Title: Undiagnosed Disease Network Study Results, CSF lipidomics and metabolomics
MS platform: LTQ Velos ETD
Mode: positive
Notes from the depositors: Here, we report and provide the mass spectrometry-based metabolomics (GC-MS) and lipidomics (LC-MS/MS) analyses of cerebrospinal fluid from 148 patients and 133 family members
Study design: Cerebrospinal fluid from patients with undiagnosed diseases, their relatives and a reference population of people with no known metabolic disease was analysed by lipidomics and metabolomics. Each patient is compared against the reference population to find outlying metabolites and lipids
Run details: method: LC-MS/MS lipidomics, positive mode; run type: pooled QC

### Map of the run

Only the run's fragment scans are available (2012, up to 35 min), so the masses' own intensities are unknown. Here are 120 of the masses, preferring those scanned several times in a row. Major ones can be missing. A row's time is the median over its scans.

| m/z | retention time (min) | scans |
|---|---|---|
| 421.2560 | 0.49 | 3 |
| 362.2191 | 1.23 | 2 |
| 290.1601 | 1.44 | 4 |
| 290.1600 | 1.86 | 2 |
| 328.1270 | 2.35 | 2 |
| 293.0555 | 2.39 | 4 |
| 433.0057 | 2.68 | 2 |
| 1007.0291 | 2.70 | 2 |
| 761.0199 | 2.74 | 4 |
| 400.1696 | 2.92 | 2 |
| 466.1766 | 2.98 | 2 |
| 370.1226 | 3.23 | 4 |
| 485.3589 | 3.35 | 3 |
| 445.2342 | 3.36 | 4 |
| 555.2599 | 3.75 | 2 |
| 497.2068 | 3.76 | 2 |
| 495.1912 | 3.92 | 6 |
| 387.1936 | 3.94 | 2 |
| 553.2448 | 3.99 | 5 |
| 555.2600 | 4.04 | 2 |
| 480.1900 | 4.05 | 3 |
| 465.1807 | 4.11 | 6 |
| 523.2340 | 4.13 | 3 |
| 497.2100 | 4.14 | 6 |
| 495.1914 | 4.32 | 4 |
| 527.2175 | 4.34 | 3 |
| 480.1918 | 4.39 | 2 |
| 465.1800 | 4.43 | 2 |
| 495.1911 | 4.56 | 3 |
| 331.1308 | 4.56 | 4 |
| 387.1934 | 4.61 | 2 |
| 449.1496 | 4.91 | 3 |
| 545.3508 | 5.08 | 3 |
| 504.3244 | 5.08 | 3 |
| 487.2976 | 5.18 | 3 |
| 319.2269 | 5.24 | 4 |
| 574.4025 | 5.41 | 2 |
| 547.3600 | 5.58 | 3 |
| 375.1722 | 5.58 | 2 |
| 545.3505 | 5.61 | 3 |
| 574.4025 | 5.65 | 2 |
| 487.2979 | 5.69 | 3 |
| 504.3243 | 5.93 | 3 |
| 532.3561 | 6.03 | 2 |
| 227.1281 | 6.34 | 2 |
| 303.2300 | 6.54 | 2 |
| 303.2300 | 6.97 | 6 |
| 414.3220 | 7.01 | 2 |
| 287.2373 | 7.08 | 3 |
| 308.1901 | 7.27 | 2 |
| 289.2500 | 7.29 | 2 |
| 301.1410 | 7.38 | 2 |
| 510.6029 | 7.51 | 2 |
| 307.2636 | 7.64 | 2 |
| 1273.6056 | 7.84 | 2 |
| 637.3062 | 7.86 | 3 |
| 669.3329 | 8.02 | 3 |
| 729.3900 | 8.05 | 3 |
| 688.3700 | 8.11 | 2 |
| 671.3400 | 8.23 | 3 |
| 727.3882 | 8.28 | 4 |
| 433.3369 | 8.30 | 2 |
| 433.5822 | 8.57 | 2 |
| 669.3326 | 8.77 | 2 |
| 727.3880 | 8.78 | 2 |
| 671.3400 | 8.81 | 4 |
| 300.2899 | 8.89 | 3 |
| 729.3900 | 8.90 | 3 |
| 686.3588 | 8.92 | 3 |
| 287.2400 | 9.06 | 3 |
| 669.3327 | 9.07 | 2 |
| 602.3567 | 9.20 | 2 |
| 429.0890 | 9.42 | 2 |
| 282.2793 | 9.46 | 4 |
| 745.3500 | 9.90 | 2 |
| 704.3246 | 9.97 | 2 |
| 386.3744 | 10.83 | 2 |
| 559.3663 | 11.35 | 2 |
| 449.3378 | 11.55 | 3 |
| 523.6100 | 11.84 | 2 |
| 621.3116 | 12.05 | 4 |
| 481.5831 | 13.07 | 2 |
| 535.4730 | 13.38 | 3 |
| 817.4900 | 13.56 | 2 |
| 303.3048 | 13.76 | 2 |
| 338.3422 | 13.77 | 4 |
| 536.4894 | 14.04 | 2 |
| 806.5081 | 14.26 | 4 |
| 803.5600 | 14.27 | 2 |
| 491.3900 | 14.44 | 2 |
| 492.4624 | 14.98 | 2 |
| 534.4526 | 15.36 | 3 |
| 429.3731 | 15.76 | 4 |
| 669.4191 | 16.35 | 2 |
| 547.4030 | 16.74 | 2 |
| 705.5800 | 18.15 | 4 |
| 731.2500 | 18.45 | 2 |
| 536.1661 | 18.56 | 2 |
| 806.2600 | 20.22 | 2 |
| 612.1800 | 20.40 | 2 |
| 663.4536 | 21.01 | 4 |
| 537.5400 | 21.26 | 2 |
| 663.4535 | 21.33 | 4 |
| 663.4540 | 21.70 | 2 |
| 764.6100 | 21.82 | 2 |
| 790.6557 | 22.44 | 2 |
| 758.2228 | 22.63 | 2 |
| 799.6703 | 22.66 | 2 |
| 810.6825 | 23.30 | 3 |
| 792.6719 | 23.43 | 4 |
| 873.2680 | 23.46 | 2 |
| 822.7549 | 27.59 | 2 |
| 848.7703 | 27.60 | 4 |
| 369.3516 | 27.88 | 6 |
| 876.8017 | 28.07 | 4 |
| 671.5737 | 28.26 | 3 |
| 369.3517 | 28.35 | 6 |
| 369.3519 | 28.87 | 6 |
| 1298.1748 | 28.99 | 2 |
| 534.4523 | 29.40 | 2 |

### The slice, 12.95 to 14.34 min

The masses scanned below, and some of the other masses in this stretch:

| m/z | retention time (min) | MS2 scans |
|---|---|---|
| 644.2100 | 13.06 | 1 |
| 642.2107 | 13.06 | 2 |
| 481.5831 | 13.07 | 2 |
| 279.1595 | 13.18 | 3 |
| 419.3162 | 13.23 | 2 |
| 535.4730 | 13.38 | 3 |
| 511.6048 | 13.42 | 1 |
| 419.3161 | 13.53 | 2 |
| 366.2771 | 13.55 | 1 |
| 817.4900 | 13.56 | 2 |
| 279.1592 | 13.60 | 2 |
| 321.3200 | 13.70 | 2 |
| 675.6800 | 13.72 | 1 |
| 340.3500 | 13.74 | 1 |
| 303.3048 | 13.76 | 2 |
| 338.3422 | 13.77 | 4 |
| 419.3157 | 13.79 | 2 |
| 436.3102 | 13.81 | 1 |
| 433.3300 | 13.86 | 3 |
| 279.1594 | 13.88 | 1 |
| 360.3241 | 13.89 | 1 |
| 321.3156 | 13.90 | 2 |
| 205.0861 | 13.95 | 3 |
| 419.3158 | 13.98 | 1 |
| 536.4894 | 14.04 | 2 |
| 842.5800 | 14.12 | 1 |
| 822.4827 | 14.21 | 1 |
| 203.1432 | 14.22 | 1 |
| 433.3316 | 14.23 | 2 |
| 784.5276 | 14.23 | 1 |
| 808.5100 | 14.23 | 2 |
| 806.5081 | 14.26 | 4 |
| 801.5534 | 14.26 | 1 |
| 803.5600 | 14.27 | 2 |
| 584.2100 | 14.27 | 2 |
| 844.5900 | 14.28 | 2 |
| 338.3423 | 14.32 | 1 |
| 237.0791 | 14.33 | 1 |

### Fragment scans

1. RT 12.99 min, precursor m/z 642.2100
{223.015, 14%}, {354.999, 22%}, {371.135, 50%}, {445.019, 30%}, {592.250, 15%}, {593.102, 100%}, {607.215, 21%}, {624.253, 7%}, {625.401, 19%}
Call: Likely siloxane background ion. This scan alone may not settle the call.

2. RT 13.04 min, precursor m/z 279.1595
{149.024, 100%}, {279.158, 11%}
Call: Tentatively Dibutyl phthalate, CCCCOC(=O)c1ccccc1C(=O)OCCCC or a related isomer (C16H22O4, [M+H]+). Class: Benzene and substituted derivatives.
Peaks: m/z 149.024 C8H5O3+; m/z 279.158 precursor
Structure candidates for C16H22O4 [M+H]+, most likely first: Dibutyl phthalate, CCCCOC(=O)c1ccccc1C(=O)OCCCC (0.34); Octyl hydrogen phthalate, CCCCCCCCOC(=O)c1ccccc1C(=O)O (0.07); Diisobutyl phthalate, CC(C)COC(=O)c1ccccc1C(=O)OCC(C)C (0.06); not listed (0.53)

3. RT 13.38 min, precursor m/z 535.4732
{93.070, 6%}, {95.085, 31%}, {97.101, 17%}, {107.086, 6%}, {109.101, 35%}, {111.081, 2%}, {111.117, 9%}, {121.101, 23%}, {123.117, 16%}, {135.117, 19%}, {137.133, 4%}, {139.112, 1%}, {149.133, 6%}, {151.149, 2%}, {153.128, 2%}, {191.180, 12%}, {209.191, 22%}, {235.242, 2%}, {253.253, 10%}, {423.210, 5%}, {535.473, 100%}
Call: Ion formula C34H63O4+; adduct and structure open. Class: Glycerolipids.
Peaks: m/z 93.070 C7H9+; m/z 95.085 C7H11+; m/z 97.101 C7H13+; m/z 107.086 C8H11+; m/z 109.101 C8H13+; m/z 111.081 C7H11O+; m/z 111.117 C8H15+; m/z 121.101 C9H13+; m/z 123.117 C9H15+; m/z 135.117 C10H15+; m/z 137.133 C10H17+; m/z 139.112 C9H15O+; m/z 149.133 C11H17+; m/z 151.149 C11H19+; m/z 153.128 C10H17O+; m/z 191.180 C14H23+; m/z 209.191 C14H25O+; m/z 235.242 C17H31+; m/z 253.253 C17H33O+; m/z 535.473 precursor

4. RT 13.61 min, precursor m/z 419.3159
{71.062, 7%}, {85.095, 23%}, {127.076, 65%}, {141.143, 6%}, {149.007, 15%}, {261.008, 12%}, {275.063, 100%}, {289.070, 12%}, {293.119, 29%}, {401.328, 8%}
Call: Ion formula probably C26H43O4+. Some main peaks are unassigned, so the spectrum may be mixed.

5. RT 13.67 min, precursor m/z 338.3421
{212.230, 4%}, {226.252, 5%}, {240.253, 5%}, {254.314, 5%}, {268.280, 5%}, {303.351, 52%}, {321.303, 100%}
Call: Ion formula probably C22H44NO+. This scan alone may not settle the call.

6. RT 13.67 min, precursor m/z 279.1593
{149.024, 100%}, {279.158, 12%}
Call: Tentatively Dibutyl phthalate, CCCCOC(=O)c1ccccc1C(=O)OCCCC or a related isomer (C16H22O4, [M+H]+). Class: Benzene and substituted derivatives.
Peaks: m/z 149.024 C8H5O3+; m/z 279.158 precursor

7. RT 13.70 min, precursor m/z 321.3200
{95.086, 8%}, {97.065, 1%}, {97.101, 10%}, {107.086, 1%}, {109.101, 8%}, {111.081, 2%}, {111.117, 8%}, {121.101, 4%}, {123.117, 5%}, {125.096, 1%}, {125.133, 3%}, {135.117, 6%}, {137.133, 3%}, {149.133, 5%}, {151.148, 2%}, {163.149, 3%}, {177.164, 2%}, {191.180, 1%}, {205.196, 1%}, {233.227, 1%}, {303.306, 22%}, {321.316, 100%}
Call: Small ions: 121.101 C9H13+, 111.117 C8H15+, 111.081 C7H11O+, 109.101 C8H13+, 107.086 C8H11+, 97.101 C7H13+, 97.065 C6H9O+, 95.086 C7H11+.

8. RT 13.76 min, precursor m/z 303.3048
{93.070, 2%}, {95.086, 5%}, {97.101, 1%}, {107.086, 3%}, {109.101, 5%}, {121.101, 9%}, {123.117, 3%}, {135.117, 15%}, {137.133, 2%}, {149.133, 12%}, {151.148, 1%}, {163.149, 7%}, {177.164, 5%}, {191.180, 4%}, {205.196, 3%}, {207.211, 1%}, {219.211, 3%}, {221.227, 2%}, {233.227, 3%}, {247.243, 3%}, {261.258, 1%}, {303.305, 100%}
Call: Ion formula C22H39+; adduct and structure open.
Peaks: m/z 93.070 C7H9+; m/z 95.086 C7H11+; m/z 97.101 C7H13+; m/z 107.086 C8H11+; m/z 109.101 C8H13+; m/z 121.101 C9H13+; m/z 123.117 C9H15+; m/z 135.117 C10H15+; m/z 137.133 C10H17+; m/z 149.133 C11H17+; m/z 151.148 C11H19+; m/z 163.149 C12H19+; m/z 177.164 C13H21+; m/z 191.180 C14H23+; m/z 205.196 C15H25+ (C7H14 lost); m/z 207.211 C15H27+ (C7H12 lost); m/z 219.211 C16H27+ (C6H12 lost); m/z 221.227 C16H29+ (C6H10 lost); m/z 233.227 C17H29+ (C5H10 lost); m/z 247.243 C18H31+ (C4H8 lost); m/z 261.258 C19H33+ (C3H6 lost); m/z 303.305 precursor

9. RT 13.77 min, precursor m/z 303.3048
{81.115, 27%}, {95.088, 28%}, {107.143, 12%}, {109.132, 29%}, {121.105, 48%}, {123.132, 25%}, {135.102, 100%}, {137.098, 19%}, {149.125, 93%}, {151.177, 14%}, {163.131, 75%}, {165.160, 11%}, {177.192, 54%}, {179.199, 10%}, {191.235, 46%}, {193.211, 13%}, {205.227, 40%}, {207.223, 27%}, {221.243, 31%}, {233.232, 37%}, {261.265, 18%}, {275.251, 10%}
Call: Ion formula C22H39+; adduct and structure open. This scan alone may not settle the call. Some main peaks are unassigned, so the spectrum may be mixed.

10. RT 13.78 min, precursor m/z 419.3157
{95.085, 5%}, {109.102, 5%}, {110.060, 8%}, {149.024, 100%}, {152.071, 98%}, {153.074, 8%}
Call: Ion formula probably C26H43O4+.
Peaks: m/z 95.085 C7H11+; m/z 109.102 C8H13+; m/z 149.024 C8H5O3+

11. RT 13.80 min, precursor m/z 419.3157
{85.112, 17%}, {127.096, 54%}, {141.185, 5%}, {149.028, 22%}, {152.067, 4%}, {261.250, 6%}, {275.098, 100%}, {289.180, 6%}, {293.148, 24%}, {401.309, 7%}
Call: Ion formula C26H43O4+; adduct and structure open. This scan alone may not settle the call. Some main peaks are unassigned, so the spectrum may be mixed.

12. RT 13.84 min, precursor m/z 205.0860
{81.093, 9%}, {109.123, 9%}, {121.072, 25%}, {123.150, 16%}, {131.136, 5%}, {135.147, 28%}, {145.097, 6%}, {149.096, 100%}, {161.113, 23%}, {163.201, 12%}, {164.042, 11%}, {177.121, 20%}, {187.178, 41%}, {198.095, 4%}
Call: Ion formula probably C12H13O3+. Some main peaks are unassigned, so the spectrum may be mixed.

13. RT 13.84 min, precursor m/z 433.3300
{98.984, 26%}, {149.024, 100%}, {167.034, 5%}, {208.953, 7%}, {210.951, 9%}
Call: Ion formula probably C27H45O4+.
Peaks: m/z 149.024 C8H5O3+; m/z 167.034 C8H7O4+
Structure candidates for C27H44O4 [M+H]+, most likely first: 2-O-decyl 1-O-nonyl benzene-1,2-dicarboxylate, CCCCCCCCCCOC(=O)c1ccccc1C(=O)OCCCCCCCCC (0.16); not listed (0.84)

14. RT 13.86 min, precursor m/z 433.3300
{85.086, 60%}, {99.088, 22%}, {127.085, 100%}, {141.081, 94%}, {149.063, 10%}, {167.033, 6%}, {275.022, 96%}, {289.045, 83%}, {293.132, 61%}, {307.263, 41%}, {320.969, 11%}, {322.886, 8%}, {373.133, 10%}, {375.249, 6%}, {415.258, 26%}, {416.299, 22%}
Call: Ion formula probably C27H45O4+. This scan alone may not settle the call. Some main peaks are unassigned, so the spectrum may be mixed.

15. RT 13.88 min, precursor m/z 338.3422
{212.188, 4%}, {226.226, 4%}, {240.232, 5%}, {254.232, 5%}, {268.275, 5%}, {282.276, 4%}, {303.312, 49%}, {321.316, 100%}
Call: Ion formula probably C22H44NO+.
Peaks: m/z 240.232 C15H30NO+ (C7H14 lost); m/z 321.316 C22H41O+ (NH3 lost)

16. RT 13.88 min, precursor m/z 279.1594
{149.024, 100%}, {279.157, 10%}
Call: Ion C16H23O4+, likely [M+H]+ of C16H22O4; structure open. Class: Benzene and substituted derivatives.
Peaks: m/z 149.024 C8H5O3+; m/z 279.157 precursor
Structure candidates for C16H22O4 [M+H]+, most likely first: Dibutyl phthalate, CCCCOC(=O)c1ccccc1C(=O)OCCCC (0.09); Diisobutyl phthalate, CC(C)COC(=O)c1ccccc1C(=O)OCC(C)C (0.07); Octyl hydrogen phthalate, CCCCCCCCOC(=O)c1ccccc1C(=O)O (0.07); not listed (0.77)

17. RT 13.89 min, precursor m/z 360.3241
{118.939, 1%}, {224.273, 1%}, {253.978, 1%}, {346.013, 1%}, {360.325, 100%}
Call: Ion formula probably C22H43NNaO+. Another ion of the same compound would help confirm this.

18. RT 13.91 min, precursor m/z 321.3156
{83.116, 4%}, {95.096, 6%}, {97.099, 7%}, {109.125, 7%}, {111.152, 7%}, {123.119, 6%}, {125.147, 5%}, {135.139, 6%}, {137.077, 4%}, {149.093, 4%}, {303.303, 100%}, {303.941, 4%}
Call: Ion formula C22H41O+; adduct and structure open. This scan alone may not settle the call.

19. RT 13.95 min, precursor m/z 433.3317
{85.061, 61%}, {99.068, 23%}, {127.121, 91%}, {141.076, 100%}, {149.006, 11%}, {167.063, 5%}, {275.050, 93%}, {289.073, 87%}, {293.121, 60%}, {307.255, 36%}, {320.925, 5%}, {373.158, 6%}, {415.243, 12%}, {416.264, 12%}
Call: Ion formula probably C27H45O4+. This scan alone may not settle the call. Some main peaks are unassigned, so the spectrum may be mixed.

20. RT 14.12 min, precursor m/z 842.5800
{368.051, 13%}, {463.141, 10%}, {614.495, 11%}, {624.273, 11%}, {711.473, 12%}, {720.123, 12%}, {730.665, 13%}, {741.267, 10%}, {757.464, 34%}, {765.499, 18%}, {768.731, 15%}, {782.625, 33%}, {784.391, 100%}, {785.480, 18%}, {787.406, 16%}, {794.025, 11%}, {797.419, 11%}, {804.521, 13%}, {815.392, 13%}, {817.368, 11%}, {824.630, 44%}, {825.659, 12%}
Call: Ion formula probably C50H76N5O6+. Another ion of the same compound would help confirm this.

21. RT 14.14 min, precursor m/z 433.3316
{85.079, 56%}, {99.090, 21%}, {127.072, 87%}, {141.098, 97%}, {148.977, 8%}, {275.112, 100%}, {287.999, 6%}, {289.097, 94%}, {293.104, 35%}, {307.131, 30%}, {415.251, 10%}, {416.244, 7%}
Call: Ion formula probably C27H45O4+. This scan alone may not settle the call. Some main peaks are unassigned, so the spectrum may be mixed.

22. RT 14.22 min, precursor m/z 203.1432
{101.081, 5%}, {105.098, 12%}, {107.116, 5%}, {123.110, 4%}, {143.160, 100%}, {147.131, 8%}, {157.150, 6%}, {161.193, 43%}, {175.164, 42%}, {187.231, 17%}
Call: Ion formula probably C14H19O+. This scan alone may not settle the call.

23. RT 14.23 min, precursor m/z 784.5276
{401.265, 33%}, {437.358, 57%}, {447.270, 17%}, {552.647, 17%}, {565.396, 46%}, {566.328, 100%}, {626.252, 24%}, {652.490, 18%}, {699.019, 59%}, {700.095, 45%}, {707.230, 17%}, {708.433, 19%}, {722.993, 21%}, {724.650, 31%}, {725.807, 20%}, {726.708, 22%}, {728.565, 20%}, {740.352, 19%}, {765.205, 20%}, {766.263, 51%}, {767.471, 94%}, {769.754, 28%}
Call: Ion formula probably C48H70N3O6+. Another ion of the same compound would help confirm this.

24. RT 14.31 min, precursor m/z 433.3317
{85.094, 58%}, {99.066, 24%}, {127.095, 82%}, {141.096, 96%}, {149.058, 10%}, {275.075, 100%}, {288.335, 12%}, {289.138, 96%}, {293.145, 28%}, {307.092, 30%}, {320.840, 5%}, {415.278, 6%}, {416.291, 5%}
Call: Ion formula probably C27H45O4+. This scan alone may not settle the call. Some main peaks are unassigned, so the spectrum may be mixed.

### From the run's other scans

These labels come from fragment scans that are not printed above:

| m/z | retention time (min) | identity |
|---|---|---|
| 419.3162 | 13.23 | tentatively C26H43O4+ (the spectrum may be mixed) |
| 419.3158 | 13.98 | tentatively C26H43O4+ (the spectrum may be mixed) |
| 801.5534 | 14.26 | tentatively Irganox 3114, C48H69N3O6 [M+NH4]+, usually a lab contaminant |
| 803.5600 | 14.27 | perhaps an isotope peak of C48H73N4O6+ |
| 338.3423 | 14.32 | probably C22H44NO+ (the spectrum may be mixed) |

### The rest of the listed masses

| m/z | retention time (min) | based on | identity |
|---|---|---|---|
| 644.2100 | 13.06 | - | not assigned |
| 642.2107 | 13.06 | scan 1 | probably a siloxane background ion |
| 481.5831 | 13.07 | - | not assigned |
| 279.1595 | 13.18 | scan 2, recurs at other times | tentatively Dibutyl phthalate or an isomer, C16H22O4 [M+H]+, usually a lab contaminant (perhaps background, or a peak's tail) |
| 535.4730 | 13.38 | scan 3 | C34H63O4+ |
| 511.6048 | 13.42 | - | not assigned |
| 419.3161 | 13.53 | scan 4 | tentatively C26H43O4+ (the spectrum may be mixed) |
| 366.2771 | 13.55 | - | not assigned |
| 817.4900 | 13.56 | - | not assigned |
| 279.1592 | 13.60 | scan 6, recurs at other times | tentatively Dibutyl phthalate or an isomer, C16H22O4 [M+H]+, usually a lab contaminant (perhaps background, or a peak's tail) |
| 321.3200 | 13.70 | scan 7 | not assigned |
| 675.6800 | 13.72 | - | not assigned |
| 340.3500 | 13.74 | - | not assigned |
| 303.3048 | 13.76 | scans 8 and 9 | C22H39+ |
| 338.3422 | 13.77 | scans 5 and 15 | tentatively C22H44NO+ |
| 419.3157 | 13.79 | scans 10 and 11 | tentatively C26H43O4+ |
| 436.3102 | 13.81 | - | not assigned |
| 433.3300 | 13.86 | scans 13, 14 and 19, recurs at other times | tentatively C27H45O4+ (perhaps background, or a peak's tail) |
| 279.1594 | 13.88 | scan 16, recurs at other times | probably C16H22O4 [M+H]+ (perhaps background, or a peak's tail) |
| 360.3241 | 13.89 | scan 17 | tentatively C22H43NNaO+ |
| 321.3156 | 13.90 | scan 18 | probably C22H41O+ |
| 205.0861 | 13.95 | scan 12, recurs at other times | tentatively C12H13O3+ (the spectrum may be mixed) (perhaps background, or a peak's tail) |
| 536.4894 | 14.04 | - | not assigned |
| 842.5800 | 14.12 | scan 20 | tentatively C50H76N5O6+ |
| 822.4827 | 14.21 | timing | probably [M+K]+ of the molecule that gives 801.5534 (tentatively Irganox 3114), usually a lab contaminant |
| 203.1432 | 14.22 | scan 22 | tentatively C14H19O+ |
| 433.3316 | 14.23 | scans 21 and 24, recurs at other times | tentatively C27H45O4+ (the spectrum may be mixed) (perhaps background, or a peak's tail) |
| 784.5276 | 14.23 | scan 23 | tentatively C48H70N3O6+ |
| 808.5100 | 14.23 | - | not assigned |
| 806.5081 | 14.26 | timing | probably [M+Na]+ of the molecule that gives 801.5534 (tentatively Irganox 3114), usually a lab contaminant |
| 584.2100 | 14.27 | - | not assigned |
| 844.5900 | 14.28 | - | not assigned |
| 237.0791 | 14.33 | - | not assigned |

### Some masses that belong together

- At 14.26 min, 3 masses probably come from one molecule, tentatively Irganox 3114 (C48H69N3O6), usually a lab contaminant: 801.5534 [M+NH4]+, 806.5081 [M+Na]+ and 822.4827 [M+K]+.